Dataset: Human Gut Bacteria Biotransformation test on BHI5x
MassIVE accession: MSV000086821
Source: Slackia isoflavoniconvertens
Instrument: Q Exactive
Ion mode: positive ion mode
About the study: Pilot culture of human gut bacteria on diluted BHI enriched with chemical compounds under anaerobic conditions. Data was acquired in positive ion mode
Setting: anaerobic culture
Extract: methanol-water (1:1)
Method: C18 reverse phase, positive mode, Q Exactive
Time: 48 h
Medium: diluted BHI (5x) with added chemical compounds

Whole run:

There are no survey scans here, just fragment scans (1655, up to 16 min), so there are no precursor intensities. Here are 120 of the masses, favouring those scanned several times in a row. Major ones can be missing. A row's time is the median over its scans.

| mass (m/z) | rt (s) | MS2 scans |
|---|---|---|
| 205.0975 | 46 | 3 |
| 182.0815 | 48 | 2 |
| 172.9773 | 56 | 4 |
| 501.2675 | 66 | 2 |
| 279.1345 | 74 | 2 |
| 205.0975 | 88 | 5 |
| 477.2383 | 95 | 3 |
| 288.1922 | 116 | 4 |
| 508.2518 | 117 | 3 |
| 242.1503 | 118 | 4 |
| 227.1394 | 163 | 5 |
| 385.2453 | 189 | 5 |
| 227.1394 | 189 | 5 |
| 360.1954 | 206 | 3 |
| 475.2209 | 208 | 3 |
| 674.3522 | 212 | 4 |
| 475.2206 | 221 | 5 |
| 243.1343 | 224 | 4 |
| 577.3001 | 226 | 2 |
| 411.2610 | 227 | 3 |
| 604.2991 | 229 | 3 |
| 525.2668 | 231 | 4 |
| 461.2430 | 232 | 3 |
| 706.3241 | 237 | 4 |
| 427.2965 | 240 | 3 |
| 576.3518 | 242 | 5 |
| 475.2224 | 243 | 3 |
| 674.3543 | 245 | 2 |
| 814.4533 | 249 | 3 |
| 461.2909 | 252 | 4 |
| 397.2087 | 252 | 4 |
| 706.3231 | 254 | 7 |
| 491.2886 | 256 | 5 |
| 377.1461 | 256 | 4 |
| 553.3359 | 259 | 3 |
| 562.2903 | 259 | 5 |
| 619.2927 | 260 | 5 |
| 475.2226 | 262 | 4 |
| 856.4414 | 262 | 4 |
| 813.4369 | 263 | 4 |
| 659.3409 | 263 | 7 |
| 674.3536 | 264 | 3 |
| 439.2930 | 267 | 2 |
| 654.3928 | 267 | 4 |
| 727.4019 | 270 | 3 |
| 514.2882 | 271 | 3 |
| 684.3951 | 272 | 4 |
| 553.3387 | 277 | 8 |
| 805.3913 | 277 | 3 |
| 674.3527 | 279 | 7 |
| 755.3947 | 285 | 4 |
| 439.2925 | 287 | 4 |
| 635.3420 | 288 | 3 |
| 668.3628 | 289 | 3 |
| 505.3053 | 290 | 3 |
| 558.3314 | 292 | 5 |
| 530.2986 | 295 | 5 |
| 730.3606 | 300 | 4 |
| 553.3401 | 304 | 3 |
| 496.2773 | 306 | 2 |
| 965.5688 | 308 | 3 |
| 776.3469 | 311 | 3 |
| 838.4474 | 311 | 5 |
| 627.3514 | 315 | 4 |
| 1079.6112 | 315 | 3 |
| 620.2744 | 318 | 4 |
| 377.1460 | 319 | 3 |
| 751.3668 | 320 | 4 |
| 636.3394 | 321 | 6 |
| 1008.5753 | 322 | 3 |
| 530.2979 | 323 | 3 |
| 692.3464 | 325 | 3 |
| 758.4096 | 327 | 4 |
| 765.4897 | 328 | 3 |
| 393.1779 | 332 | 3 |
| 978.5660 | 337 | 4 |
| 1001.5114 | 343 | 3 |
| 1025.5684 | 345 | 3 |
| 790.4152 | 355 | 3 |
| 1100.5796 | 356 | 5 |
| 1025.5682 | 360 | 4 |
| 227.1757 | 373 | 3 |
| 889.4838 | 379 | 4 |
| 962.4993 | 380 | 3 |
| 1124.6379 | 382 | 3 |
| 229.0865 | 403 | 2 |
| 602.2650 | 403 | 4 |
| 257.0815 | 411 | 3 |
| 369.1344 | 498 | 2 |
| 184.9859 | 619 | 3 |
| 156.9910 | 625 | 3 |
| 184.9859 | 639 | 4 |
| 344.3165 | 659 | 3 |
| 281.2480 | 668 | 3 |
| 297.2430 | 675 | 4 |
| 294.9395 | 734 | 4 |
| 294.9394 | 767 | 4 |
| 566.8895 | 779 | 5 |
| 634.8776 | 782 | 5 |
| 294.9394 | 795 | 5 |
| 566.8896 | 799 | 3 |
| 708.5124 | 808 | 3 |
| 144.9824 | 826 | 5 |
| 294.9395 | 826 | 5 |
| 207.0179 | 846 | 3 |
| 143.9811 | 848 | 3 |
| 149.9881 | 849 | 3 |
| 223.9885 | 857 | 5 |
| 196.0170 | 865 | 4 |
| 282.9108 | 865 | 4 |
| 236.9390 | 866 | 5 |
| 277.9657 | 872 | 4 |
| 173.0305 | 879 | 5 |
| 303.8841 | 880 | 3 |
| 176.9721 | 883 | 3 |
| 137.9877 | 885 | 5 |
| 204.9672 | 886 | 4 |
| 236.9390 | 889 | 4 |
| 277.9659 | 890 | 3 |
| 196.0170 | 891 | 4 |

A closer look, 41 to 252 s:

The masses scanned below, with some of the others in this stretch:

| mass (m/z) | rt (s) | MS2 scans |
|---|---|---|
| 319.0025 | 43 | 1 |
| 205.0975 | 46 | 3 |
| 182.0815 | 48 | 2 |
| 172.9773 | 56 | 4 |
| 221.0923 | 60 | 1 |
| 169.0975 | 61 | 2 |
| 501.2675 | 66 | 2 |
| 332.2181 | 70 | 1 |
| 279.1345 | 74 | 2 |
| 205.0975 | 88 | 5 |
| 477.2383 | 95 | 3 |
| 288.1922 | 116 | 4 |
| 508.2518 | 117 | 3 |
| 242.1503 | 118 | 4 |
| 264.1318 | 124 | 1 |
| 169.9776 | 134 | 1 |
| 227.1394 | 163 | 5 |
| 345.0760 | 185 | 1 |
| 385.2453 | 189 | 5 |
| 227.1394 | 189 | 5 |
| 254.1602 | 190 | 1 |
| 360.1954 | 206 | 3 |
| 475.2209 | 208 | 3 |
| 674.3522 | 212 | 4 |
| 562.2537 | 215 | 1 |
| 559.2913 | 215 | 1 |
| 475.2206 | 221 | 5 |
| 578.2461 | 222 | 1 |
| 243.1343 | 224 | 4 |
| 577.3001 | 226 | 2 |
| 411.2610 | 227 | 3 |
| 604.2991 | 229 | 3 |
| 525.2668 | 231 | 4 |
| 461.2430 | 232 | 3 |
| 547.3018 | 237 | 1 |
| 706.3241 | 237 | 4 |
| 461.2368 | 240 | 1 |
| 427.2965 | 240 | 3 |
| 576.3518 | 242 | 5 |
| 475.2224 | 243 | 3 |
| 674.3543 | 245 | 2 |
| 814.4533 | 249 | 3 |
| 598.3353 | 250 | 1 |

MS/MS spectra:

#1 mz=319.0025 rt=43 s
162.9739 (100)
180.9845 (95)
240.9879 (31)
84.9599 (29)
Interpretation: Likely inorganic or metal-containing ion.

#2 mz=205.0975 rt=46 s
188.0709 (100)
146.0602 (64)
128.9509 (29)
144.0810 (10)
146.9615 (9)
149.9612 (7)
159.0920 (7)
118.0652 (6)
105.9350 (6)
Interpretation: Likely Tryptophan, NC(Cc1c[nH]c2ccccc12)C(=O)O (C11H12N2O2, [M+H]+). Likely class: Indoles and derivatives.
Ranked candidates for C11H12N2O2 [M+H]+:
  Tryptophan, NC(Cc1c[nH]c2ccccc12)C(=O)O 0.84
  something else 0.16
Assigned peaks:
  118.0652: C8H8N+ from *c1c[nH]c2ccccc12
  144.0810: C10H10N+ (loss of CH3NO2)
  146.0602: C9H8NO+ (loss of C2H5NO)
  159.0920: C10H11N2+ tryptophan immonium
  188.0709: C11H10NO2+ (loss of NH3)

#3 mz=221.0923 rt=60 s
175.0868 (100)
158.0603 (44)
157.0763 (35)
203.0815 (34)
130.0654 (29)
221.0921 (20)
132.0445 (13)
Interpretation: Tentatively Oxindolylalanine, NC(CC1C(=O)Nc2ccccc21)C(=O)O (C11H12N2O3, [M+H]+). Likely class: Indoles and derivatives.
Ranked candidates for C11H12N2O3 [M+H]+:
  Oxindolylalanine, NC(CC1C(=O)Nc2ccccc21)C(=O)O 0.63
  O=C(O)C1CC2c3ccccc3NOC2N1 0.04
  2-(3-amino-2-oxo-3,4-dihydro-1H-quinolin-4-yl)acetic acid, NC1C(=O)Nc2ccccc2C1CC(=O)O 0.04
  O=C(O)C1CC2(O)c3ccccc3NC2N1 0.03
  something else 0.26
Assigned peaks:
  130.0654: C9H8N+ (loss of C2H5NO3)
  132.0445: C8H6NO+ (loss of C3H7NO2)
  157.0763: C10H9N2+ (loss of CH2O2 + H2O)
  158.0603: C10H8NO+ (loss of CH5NO2)
  175.0868: C10H11N2O+ (loss of CH2O2)
  203.0815: C11H11N2O2+ (loss of H2O)
  221.0921: C11H13N2O3+ precursor

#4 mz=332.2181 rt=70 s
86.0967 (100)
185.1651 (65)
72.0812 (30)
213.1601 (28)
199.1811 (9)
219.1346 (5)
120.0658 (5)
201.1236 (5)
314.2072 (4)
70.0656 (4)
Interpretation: Likely formula C15H29N3O5 ([M+H]+, ion C15H30N3O5+).
Ranked candidates for C15H29N3O5 [M+H]+:
  Ile-Ile-Ser, CCC(C)C(N)C(=O)NC(C(=O)NC(CO)C(=O)O)C(C)CC 0.09
  Ile-Leu-Ser, CCC(C)C(N)C(=O)NC(CC(C)C)C(=O)NC(CO)C(=O)O 0.08
  Leu-Ile-Ser, CCC(C)C(NC(=O)C(N)CC(C)C)C(=O)NC(CO)C(=O)O 0.07
  Leu-Leu-Ser, CC(C)CC(N)C(=O)NC(CC(C)C)C(=O)NC(CO)C(=O)O 0.05
  something else 0.71
Assigned peaks:
  70.0656: C4H8N+
  72.0812: C4H10N+
  86.0967: C5H12N+
  120.0658: C4H10NO3+
  185.1651: C10H21N2O+
  199.1811: C11H23N2O+
  201.1236: C9H17N2O3+
  213.1601: C11H21N2O2+
  219.1346: C9H19N2O4+
  314.2072: C15H28N3O4+ (loss of H2O)

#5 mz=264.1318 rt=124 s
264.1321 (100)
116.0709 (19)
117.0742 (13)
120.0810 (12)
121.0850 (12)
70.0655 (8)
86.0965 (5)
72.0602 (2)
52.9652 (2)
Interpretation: Likely formula C11H19N3O3 ([M+Na]+, ion C11H19N3NaO3+). Likely class: Carboxylic acids and derivatives. Another ion of the same compound would help confirm this.
Assigned peaks:
  70.0655: C4H8N+
  86.0965: C5H12N+
  116.0709: C5H10NO2+
  120.0810: C8H10N+
  264.1321: C11H19N3NaO3+ precursor

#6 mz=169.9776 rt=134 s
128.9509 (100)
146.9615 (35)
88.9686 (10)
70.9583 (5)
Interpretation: Likely inorganic or metal-containing ion.

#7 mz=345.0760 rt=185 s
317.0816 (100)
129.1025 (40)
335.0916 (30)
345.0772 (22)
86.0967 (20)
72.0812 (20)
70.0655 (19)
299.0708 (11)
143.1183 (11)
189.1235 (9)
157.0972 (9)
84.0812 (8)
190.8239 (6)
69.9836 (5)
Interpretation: Neutral losses: CO to 317.0816, CH2O2 to 299.0708. Low-mass fragments fit 157.0972 C7H13N2O2+, 143.1183 C7H15N2O+, 129.1025 C6H13N2O+, 86.0967 C5H12N+, 84.0812 C5H10N+, 72.0812 C4H10N+, 70.0655 C4H8N+. Often a marker: 86.0967 (leucine or isoleucine immonium), 70.0655 (proline immonium); isomers are possible.

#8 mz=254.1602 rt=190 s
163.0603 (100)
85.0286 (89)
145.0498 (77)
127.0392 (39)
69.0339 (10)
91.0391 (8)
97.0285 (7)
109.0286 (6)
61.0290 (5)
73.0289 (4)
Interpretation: Likely formula C10H20O6 ([M+NH4]+, ion C10H24NO6+). Much of the strong signal is not assigned to this ion.

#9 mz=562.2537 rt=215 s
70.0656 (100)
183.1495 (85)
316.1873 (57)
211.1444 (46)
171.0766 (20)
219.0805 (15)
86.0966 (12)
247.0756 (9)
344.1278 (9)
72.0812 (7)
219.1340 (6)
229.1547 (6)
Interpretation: Likely formula C23H39N5O9S ([M+H]+, ion C23H40N5O9S+). Likely class: Polypeptides.
Ranked candidates for C23H39N5O9S [M+H]+:
  CSCCC(NC(=O)C(N)CC(=O)O)C(=O)N1CCCC1C(=O)NC(CC(C)C)C(=O)NC(CO)C(=O)O (in silico) 0.11
  something else 0.89
Assigned peaks:
  70.0656: C4H8N+
  72.0812: C4H10N+
  86.0966: C5H12N+
  171.0766: C7H11N2O3+
  183.1495: C10H19N2O+
  211.1444: C11H19N2O2+
  219.1340: C9H19N2O4+
  229.1547: C11H21N2O3+
  316.1873: C14H26N3O5+
  344.1278: C14H22N3O5S+

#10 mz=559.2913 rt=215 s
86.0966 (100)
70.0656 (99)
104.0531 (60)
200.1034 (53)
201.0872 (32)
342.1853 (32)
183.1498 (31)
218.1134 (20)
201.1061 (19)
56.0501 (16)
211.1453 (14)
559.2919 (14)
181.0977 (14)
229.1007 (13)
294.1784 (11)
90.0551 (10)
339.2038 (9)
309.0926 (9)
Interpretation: [M+H]+ of C24H42N6O7S; a weak lead is CCC(C)C(NC(=O)C1CCCN1C(=O)C(N)CCSC)C(=O)NC(CCC(N)=O)C(=O)NC(C)C(=O)O or something close to it. Likely class: Polypeptides.
Ranked candidates for C24H42N6O7S [M+H]+:
  CCC(C)C(NC(=O)C1CCCN1C(=O)C(N)CCSC)C(=O)NC(CCC(N)=O)C(=O)NC(C)C(=O)O 0.28
  something else 0.72
Assigned peaks:
  56.0501: C3H6N+
  70.0656: C4H8N+
  86.0966: C5H12N+
  90.0551: C3H8NO2+
  104.0531: C4H10NS+
  181.0977: C9H13N2O2+
  183.1498: C10H19N2O+
  200.1034: C8H14N3O3+
  201.0872: C8H13N2O4+
  211.1453: C11H19N2O2+
  218.1134: C8H16N3O4+
  294.1784: C10H24N5O5+
  339.2038: C16H27N4O4+
  342.1853: C16H28N3O3S+
  559.2919: C24H43N6O7S+ precursor

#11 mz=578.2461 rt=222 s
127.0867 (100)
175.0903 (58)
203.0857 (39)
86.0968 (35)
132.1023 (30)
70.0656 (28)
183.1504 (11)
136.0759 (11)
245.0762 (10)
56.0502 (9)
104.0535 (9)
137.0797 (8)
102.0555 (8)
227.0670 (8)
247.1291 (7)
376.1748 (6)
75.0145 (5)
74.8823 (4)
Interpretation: Low-mass fragments fit 136.0759 C8H10NO+, 132.1023 C6H14NO2+, 127.0867 C6H11N2O+, 102.0555 C4H8NO2+, 86.0968 C5H12N+, 70.0656 C4H8N+. Often a marker: 86.0968 (leucine or isoleucine immonium), 70.0656 (proline immonium); isomers are possible.

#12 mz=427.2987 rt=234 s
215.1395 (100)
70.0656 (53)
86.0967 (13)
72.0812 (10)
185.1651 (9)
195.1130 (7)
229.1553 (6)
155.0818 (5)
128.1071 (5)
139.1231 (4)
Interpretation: Low-mass fragments fit 86.0967 C5H12N+, 72.0812 C4H10N+, 70.0656 C4H8N+. Often a marker: 70.0656 (proline immonium); isomers are possible.

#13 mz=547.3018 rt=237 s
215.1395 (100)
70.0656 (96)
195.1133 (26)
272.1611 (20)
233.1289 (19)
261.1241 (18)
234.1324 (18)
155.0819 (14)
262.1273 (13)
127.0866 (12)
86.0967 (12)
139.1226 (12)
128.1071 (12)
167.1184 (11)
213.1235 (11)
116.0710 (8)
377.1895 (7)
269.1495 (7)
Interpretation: Low-mass fragments fit 167.1184 C9H15N2O+, 155.0819 C7H11N2O2+, 128.1071 C7H14NO+, 127.0866 C6H11N2O+, 116.0710 C5H10NO2+, 86.0967 C5H12N+, 70.0656 C4H8N+. Often a marker: 70.0656 (proline immonium); isomers are possible.

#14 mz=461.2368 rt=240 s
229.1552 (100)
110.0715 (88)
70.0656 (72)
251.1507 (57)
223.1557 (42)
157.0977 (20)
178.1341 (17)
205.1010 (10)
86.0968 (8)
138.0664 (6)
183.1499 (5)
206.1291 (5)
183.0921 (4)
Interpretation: Low-mass fragments fit 157.0977 C7H13N2O2+, 138.0664 C6H8N3O+, 110.0715 C5H8N3+, 86.0968 C5H12N+, 70.0656 C4H8N+. Often a marker: 110.0715 (histidine immonium), 70.0656 (proline immonium); isomers are possible. Candidate ion formulas, none certain: C18H33N6O8+ 0.15.

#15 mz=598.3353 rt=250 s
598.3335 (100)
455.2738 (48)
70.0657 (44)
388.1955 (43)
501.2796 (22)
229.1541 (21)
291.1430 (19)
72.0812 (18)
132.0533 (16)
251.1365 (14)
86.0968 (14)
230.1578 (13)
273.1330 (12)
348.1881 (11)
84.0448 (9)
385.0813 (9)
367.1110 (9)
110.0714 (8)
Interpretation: Likely formula C28H45N7O6 ([M+Na]+, ion C28H45N7NaO6+).
Ranked candidates for C28H45N7O6 [M+Na]+:
  CC(C)CC(NC(=O)C1CCCN1C(=O)C(CC(C)C)NC(=O)C(N)Cc1cnc[nH]1)C(=O)N1CCCC1C(=O)O 0.08
  CCC(C)C(NC(=O)C1CCCN1C(=O)C(NC(=O)C(N)Cc1cnc[nH]1)C(C)CC)C(=O)N1CCCC1C(=O)O (in silico) 0.04
  something else 0.88
Assigned peaks:
  70.0657: C4H8N+
  72.0812: C4H10N+
  84.0448: C4H6NO+
  86.0968: C5H12N+
  110.0714: C5H8N3+
  132.0533: C5H7N3Na+
  251.1365: C11H20N2NaO3+
  291.1430: C12H20N4NaO3+
  348.1881: C13H26N5O6+
  455.2738: C22H36N6NaO3+
  501.2796: C23H38N6NaO5+ (loss of C5H7NO)
  598.3335: C28H45N7NaO6+ precursor

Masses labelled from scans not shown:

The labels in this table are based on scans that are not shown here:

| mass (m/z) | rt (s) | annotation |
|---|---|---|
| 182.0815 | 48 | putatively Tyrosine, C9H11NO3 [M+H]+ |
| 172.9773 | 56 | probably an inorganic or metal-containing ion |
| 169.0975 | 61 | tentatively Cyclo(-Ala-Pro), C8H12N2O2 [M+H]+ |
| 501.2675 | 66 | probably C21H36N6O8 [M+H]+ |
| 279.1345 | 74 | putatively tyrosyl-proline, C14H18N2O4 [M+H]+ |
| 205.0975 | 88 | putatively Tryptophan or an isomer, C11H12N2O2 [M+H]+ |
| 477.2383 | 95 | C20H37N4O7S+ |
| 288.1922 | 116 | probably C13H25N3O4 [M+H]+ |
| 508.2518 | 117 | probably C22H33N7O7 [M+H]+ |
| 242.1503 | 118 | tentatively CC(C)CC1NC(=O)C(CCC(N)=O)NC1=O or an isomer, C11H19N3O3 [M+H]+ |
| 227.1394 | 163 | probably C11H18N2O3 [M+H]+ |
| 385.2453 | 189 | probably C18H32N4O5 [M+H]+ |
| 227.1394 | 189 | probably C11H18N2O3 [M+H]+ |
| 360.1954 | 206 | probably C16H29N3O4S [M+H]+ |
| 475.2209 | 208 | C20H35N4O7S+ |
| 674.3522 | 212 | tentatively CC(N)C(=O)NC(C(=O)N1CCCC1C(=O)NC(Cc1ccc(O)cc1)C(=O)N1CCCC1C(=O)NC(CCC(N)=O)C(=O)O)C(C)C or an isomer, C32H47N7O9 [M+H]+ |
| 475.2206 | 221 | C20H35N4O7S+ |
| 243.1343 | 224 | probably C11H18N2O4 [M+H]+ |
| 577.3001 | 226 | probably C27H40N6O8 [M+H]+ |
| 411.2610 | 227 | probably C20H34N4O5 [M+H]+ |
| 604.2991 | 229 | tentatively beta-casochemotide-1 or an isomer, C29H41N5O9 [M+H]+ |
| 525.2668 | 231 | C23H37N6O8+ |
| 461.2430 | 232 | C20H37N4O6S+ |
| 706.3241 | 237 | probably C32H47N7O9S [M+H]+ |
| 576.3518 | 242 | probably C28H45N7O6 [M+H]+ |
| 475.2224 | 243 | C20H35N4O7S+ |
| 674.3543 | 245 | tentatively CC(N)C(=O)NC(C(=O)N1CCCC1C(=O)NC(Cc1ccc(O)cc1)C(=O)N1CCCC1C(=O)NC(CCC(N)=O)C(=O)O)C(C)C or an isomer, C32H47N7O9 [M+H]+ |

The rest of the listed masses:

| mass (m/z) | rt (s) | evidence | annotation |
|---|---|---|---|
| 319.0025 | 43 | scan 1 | probably an inorganic or metal-containing ion |
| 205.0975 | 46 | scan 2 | likely Tryptophan, C11H12N2O2 [M+H]+ |
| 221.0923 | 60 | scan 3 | tentatively Oxindolylalanine, C11H12N2O3 [M+H]+ |
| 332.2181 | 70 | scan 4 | probably C15H29N3O5 [M+H]+ |
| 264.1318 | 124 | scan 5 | probably C11H19N3O3 [M+Na]+ |
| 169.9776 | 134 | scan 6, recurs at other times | probably an inorganic or metal-containing ion (perhaps background, or a peak's tail) |
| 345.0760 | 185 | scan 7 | no label |
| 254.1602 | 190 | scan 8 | probably C10H20O6 [M+NH4]+ (the spectrum may be mixed) |
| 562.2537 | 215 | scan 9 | probably C23H39N5O9S [M+H]+ |
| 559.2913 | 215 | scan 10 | tentatively CCC(C)C(NC(=O)C1CCCN1C(=O)C(N)CCSC)C(=O)NC(CCC(N)=O)C(=O)NC(C)C(=O)O or an isomer, C24H42N6O7S [M+H]+ |
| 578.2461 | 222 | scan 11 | no label |
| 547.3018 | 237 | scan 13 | no label |
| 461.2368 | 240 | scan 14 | no label |
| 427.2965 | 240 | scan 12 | no label |
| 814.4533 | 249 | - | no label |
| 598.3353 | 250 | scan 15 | probably C28H45N7O6 [M+Na]+ |